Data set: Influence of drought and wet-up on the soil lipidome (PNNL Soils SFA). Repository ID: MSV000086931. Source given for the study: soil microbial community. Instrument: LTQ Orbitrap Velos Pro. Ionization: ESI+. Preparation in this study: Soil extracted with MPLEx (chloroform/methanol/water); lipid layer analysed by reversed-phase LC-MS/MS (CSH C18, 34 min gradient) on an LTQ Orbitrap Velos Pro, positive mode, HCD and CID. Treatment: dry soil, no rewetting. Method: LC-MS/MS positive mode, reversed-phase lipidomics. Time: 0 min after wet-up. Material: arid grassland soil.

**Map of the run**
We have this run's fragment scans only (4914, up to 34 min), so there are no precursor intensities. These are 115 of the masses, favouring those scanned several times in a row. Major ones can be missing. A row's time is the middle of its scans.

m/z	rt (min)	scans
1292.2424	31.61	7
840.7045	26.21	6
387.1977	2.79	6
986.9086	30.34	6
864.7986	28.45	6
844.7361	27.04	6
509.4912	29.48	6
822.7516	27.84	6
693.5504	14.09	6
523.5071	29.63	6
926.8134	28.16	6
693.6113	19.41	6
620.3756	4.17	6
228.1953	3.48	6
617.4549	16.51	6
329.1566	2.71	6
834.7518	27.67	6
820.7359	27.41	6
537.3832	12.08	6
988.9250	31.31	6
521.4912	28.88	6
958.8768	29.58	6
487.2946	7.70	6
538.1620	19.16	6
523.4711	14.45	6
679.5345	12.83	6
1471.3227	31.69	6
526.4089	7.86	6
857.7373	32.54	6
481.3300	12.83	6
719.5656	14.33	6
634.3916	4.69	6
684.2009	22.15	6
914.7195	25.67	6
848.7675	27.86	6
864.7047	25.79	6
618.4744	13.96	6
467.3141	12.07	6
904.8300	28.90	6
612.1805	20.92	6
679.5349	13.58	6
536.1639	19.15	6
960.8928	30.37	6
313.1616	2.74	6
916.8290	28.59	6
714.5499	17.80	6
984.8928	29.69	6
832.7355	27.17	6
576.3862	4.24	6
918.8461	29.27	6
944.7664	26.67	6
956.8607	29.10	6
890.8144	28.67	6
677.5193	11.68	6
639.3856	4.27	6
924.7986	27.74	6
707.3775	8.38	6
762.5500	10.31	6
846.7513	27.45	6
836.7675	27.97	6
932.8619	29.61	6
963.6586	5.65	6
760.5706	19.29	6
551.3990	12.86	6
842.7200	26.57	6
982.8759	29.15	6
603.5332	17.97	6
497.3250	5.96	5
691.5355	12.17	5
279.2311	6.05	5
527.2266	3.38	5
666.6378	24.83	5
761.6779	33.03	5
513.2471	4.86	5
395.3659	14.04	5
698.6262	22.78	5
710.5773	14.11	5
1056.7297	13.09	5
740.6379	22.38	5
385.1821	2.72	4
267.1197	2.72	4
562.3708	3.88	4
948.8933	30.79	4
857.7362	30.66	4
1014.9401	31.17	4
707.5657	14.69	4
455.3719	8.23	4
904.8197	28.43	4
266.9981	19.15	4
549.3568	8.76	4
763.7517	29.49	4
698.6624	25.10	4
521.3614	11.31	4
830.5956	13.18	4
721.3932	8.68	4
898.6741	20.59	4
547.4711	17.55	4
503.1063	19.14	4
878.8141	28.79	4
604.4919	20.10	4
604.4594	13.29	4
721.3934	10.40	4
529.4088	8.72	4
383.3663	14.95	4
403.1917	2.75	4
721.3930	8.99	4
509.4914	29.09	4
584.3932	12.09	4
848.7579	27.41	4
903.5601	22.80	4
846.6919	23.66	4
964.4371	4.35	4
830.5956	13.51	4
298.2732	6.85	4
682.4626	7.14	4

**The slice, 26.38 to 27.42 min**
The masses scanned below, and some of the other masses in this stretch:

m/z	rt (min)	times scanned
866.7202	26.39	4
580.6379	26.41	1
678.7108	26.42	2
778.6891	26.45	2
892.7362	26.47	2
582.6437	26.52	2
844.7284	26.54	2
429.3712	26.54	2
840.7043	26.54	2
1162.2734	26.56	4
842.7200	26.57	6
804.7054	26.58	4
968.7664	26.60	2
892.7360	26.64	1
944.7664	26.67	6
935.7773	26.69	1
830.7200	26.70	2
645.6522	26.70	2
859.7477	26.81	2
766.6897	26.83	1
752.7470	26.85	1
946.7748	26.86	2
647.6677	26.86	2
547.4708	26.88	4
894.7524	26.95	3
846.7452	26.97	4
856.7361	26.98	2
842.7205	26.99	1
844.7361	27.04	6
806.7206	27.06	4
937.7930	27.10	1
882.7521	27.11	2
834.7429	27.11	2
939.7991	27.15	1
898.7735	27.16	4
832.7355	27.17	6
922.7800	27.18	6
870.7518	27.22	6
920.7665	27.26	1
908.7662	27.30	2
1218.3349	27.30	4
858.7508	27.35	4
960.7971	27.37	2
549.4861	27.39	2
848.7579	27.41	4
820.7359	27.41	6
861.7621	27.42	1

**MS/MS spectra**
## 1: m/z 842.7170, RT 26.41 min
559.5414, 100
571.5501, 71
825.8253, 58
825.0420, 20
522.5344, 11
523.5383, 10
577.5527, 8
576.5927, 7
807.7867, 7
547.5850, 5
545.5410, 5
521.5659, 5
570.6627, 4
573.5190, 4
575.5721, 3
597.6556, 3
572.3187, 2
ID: Ion formula probably C53H96NO6+. A better scan would help confirm this. Estimated probability 0.88.
Fragment ions:
521.5659 = C36H73O+
559.5414 = C38H71O2+
577.5527 = C38H73O3+

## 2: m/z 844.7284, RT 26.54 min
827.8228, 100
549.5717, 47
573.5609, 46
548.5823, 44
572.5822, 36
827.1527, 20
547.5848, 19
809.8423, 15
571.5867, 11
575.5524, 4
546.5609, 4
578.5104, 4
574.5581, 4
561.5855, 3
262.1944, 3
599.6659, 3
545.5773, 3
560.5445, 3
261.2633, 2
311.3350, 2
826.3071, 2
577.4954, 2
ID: Ion formula probably C53H96NO6+. The selected precursor is its M+2 isotope peak.

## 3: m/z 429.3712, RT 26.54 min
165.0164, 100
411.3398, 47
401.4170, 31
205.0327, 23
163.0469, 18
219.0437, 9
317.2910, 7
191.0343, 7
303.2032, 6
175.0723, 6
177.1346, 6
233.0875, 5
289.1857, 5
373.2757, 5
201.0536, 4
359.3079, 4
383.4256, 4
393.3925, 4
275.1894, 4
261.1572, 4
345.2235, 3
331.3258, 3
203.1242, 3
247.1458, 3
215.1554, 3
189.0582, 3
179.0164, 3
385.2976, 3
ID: The ion is C29H49O2+. A better scan would help confirm this. Some main peaks are unassigned, so the spectrum may be mixed.

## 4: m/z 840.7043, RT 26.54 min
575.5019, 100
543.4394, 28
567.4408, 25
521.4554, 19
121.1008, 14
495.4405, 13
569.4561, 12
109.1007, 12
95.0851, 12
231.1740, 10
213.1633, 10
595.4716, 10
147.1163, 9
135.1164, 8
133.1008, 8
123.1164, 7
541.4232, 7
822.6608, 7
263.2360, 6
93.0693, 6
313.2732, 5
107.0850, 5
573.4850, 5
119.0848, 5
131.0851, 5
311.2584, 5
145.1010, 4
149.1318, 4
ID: [M+NH4]+ of TG 50:6, C53H90O6 (rule-based lipid annotation). Only the total of carbons and double bonds is known.
Fragment ions:
93.0693 = C7H9+
95.0851 = C7H11+
107.0850 = C8H11+
109.1007 = C8H13+
119.0848 = C9H11+
121.1008 = C9H13+
123.1164 = C9H15+
131.0851 = C10H11+
133.1008 = C10H13+
135.1164 = C10H15+
145.1010 = C11H13+
147.1163 = C11H15+
149.1318 = C11H17+
213.1633 = C16H21+
231.1740 = C16H23O+
263.2360 = C18H31O+
311.2584 = C19H35O3+
313.2732 = C19H37O3+
495.4405 = C31H59O4+
521.4554 = C33H61O4+
541.4232 = C35H57O4+
543.4394 = C35H59O4+
567.4408 = C37H59O4+
569.4561 = C37H61O4+
573.4850 = C37H65O4+
575.5019 = C37H67O4+
595.4716 = C39H63O4+

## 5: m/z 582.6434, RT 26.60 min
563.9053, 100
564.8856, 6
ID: Reads as inorganic or metal-containing ion. A better scan would help confirm this. Estimated probability 0.78.

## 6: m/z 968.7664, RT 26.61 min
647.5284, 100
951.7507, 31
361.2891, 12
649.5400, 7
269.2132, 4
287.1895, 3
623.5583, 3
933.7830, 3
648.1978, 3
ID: Ion formula probably C63H102NO6+. Estimated probability 0.84.
Fragment ions:
361.2891 = C27H37+
647.5284 = C43H69NO3+•
649.5400 = C40H73O6+

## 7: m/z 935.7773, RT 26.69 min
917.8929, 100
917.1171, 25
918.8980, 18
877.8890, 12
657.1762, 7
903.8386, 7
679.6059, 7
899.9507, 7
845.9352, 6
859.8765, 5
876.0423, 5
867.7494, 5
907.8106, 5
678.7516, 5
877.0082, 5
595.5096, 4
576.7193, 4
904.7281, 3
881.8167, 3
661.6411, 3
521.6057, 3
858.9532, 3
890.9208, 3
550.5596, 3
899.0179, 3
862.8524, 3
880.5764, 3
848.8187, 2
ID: Ion formula probably C59H103N2O6+. This ion alone may not settle the call.

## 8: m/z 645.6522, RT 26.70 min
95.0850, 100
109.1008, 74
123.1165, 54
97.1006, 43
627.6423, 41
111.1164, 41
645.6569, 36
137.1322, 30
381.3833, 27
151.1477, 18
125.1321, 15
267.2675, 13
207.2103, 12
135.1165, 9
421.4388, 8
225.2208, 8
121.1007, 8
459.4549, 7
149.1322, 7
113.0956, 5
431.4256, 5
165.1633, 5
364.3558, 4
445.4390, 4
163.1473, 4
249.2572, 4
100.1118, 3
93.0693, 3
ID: The ion is C44H85O2+. Estimated probability 0.99.
Fragment ions:
95.0850 = C7H11+
97.1006 = C7H13+
109.1008 = C8H13+
111.1164 = C8H15+
113.0956 = C7H13O+
121.1007 = C9H13+
123.1165 = C9H15+
125.1321 = C9H17+
135.1165 = C10H15+
137.1322 = C10H17+
149.1322 = C11H17+
151.1477 = C11H19+
165.1633 = C12H21+
207.2103 = C15H27+
225.2208 = C15H29O+
267.2675 = C18H35O+
421.4388 = C29H57O+
431.4256 = C30H55O+
445.4390 = C31H57O+
459.4549 = C32H59O+
627.6423 = C44H83O+
645.6569 = precursor

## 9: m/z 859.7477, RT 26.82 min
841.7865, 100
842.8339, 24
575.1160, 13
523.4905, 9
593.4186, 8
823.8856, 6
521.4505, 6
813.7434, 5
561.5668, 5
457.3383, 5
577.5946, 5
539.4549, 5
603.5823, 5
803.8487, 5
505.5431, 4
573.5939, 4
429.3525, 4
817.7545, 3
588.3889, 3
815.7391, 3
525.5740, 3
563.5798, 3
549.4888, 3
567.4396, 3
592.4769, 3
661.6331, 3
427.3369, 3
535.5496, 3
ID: Ion formula probably C53H99N2O6+. This ion alone may not settle the call.

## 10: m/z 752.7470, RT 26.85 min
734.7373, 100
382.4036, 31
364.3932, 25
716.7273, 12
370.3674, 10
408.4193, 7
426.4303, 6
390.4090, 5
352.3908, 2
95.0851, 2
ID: A weak lead: Cer 48:0;O3, C48H97NO4, [M+H]+. Estimated probability 0.67.
Fragment ions:
364.3932 = C25H50N+
370.3674 = C23H48NO2+
382.4036 = C25H52NO+
390.4090 = C27H52N+
408.4193 = C27H54NO+
426.4303 = C27H56NO2+
716.7273 = C48H94NO2+
734.7373 = C48H96NO3+

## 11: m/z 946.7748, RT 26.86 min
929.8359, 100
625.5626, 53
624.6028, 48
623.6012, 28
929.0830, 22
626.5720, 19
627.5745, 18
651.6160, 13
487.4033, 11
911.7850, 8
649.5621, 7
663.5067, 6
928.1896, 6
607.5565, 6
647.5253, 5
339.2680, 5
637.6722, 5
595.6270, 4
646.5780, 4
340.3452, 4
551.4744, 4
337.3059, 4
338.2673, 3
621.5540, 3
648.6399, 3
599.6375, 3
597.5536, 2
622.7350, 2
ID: Ion formula probably C61H102NO6+. The selected precursor is its M+2 isotope peak. Estimated probability 0.72.

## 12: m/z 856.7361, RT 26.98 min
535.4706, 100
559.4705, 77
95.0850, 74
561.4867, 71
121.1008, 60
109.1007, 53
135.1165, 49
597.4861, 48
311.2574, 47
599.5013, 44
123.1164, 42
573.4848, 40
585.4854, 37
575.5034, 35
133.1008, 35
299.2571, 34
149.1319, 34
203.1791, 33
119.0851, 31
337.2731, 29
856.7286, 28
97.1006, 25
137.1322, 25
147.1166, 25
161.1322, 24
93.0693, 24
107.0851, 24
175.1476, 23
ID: Level 3: TG 51:5 | C54H94O6 | [M+NH4]+. Only the total of carbons and double bonds is known.
Fragment ions:
93.0693 = C7H9+
95.0850 = C7H11+
97.1006 = C7H13+
107.0851 = C8H11+
109.1007 = C8H13+
119.0851 = C9H11+
121.1008 = C9H13+
123.1164 = C9H15+
133.1008 = C10H13+
135.1165 = C10H15+
137.1322 = C10H17+
147.1166 = C11H15+
149.1319 = C11H17+
161.1322 = C12H17+
175.1476 = C13H19+
203.1791 = C15H23+
299.2571 = C18H35O3+
311.2574 = C19H35O3+
337.2731 = C21H37O3+
535.4706 = C34H63O4+
559.4705 = C36H63O4+
561.4867 = C36H65O4+
573.4848 = C37H65O4+
575.5034 = C37H67O4+
585.4854 = C38H65O4+
597.4861 = C39H65O4+
599.5013 = C39H67O4+
856.7286 = precursor

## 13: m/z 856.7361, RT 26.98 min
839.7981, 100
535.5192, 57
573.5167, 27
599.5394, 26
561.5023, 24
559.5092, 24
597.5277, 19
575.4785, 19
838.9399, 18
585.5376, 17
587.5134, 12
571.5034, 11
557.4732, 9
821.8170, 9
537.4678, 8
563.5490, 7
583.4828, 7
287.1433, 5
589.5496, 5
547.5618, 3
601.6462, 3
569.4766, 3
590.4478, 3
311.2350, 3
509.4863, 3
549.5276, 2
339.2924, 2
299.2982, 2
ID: Ion formula probably C54H98NO6+.

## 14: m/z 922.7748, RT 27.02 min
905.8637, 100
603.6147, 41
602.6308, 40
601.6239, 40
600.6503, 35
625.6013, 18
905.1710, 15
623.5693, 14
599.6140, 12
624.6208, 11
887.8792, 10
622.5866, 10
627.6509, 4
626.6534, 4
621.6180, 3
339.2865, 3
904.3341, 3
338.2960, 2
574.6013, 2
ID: Ion formula probably C59H102NO6+. The selected precursor is its M+2 isotope peak.

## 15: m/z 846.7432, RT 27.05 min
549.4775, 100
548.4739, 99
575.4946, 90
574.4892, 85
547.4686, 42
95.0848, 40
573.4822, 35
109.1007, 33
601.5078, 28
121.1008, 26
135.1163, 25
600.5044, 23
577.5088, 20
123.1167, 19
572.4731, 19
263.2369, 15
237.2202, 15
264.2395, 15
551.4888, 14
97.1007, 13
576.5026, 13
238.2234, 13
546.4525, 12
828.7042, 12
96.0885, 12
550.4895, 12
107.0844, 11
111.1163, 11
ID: The ion is C53H98NO6+. The selected precursor is its M+2 isotope peak.

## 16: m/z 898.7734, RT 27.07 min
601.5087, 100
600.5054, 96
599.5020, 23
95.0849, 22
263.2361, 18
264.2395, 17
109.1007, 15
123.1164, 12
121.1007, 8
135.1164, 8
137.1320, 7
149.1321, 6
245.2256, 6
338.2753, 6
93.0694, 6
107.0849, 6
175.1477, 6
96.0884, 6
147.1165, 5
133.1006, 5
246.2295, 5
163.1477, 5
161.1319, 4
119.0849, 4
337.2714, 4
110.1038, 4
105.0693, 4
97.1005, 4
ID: The ion is C57H102NO6+. The selected precursor is its M+2 isotope peak.

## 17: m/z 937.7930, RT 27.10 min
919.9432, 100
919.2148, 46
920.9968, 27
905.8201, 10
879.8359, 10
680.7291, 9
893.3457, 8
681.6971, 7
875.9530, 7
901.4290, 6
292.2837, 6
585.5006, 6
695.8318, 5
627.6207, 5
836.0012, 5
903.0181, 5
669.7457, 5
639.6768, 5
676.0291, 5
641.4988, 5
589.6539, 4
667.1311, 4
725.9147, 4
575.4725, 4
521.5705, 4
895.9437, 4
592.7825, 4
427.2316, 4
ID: Ion formula probably C59H105N2O6+. This ion alone may not settle the call.

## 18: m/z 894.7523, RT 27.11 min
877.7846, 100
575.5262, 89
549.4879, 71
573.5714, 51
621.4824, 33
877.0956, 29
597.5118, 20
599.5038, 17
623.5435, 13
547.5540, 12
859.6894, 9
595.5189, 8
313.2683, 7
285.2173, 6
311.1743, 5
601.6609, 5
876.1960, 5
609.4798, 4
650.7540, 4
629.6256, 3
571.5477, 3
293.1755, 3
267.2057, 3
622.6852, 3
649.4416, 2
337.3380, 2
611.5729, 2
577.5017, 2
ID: The ion is C57H100NO6+.

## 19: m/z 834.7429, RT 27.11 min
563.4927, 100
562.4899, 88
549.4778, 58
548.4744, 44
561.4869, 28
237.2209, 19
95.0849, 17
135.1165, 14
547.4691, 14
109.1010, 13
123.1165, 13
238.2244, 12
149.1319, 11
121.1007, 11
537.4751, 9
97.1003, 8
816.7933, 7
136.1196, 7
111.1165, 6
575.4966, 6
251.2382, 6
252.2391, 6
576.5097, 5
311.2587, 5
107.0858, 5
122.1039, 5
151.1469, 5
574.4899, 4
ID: Ion formula probably C52H98NO6+. The selected precursor is its M+2 isotope peak.

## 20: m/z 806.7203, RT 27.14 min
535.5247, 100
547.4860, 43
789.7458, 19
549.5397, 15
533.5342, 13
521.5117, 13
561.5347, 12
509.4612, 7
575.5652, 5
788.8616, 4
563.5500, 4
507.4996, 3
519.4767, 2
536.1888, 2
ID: Ion formula probably C50H96NO6+.

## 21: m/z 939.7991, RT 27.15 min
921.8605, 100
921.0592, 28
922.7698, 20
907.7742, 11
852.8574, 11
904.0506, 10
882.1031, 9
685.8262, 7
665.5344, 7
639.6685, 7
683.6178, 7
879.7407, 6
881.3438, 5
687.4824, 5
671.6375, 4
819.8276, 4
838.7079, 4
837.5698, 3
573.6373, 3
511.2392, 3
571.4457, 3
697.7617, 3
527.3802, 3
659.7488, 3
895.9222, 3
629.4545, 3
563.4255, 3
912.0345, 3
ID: Losses from the precursor: NH3 to 922.7698, CH4O to 907.7742. No formula scored well. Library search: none.

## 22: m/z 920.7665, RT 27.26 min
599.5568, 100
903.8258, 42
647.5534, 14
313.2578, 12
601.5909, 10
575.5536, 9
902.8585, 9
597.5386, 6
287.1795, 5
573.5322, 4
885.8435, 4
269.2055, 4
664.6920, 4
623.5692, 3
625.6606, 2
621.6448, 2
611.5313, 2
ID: Ion formula probably C59H102NO6+.
Fragment ions:
287.1795 = C22H23+
575.5536 = C42H71+
597.5386 = C44H69+
599.5568 = C37H75O5+
601.5909 = C41H77O2+

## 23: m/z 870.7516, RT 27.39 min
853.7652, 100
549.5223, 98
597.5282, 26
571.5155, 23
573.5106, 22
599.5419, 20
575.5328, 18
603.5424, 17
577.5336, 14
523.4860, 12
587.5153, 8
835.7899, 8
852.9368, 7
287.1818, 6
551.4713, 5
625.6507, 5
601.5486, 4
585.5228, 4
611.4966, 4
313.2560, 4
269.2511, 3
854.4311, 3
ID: Ion formula probably C55H100NO6+. Estimated probability 0.85.
Fragment ions:
523.4860 = C37H63O+
549.5223 = C36H69O3+
573.5106 = C37H67NO3+•
577.5336 = C41H69O+
585.5228 = C39H69O3+

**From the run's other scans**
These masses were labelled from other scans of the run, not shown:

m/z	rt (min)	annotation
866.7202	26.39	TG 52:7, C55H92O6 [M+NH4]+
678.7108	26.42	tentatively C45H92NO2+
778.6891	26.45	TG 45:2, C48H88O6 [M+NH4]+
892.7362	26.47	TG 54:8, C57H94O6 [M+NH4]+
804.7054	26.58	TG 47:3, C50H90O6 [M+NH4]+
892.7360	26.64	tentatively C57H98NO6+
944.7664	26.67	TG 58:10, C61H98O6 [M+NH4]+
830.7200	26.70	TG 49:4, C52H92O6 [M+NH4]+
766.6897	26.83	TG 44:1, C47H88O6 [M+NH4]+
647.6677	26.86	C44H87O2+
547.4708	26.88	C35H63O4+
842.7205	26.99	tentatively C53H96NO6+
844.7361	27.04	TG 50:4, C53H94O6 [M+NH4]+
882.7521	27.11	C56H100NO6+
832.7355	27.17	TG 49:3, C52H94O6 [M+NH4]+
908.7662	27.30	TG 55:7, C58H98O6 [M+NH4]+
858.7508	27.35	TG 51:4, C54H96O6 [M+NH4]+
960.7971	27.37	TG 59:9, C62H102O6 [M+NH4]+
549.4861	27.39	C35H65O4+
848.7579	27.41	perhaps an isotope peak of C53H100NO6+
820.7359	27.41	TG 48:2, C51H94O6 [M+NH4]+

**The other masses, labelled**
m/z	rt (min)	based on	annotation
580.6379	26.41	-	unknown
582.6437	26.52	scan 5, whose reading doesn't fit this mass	unknown
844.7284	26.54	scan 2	perhaps an isotope peak of C53H96NO6+
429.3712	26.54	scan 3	probably C29H49O2+ (the spectrum may be mixed)
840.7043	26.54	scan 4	TG 50:6, C53H90O6 [M+NH4]+
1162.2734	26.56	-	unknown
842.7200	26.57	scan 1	tentatively C53H96NO6+
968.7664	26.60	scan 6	tentatively C63H102NO6+
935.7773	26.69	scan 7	tentatively C59H103N2O6+
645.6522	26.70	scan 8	C44H85O2+
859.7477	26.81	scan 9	tentatively C53H99N2O6+
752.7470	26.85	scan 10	tentatively Cer 48:0;O3, C48H97NO4 [M+H]+
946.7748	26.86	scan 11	perhaps an isotope peak of C61H102NO6+
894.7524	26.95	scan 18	probably C57H100NO6+
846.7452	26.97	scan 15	perhaps an isotope peak of C53H98NO6+
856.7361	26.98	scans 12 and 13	TG 51:5, C54H94O6 [M+NH4]+
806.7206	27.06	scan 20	tentatively C50H96NO6+
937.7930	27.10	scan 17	tentatively C59H105N2O6+
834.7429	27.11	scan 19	perhaps an isotope peak of C52H98NO6+
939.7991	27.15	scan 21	unknown
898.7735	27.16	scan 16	perhaps an isotope peak of C57H102NO6+
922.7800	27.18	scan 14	perhaps an isotope peak of C59H102NO6+
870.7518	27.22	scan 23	tentatively C55H100NO6+
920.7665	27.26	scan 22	tentatively C59H102NO6+
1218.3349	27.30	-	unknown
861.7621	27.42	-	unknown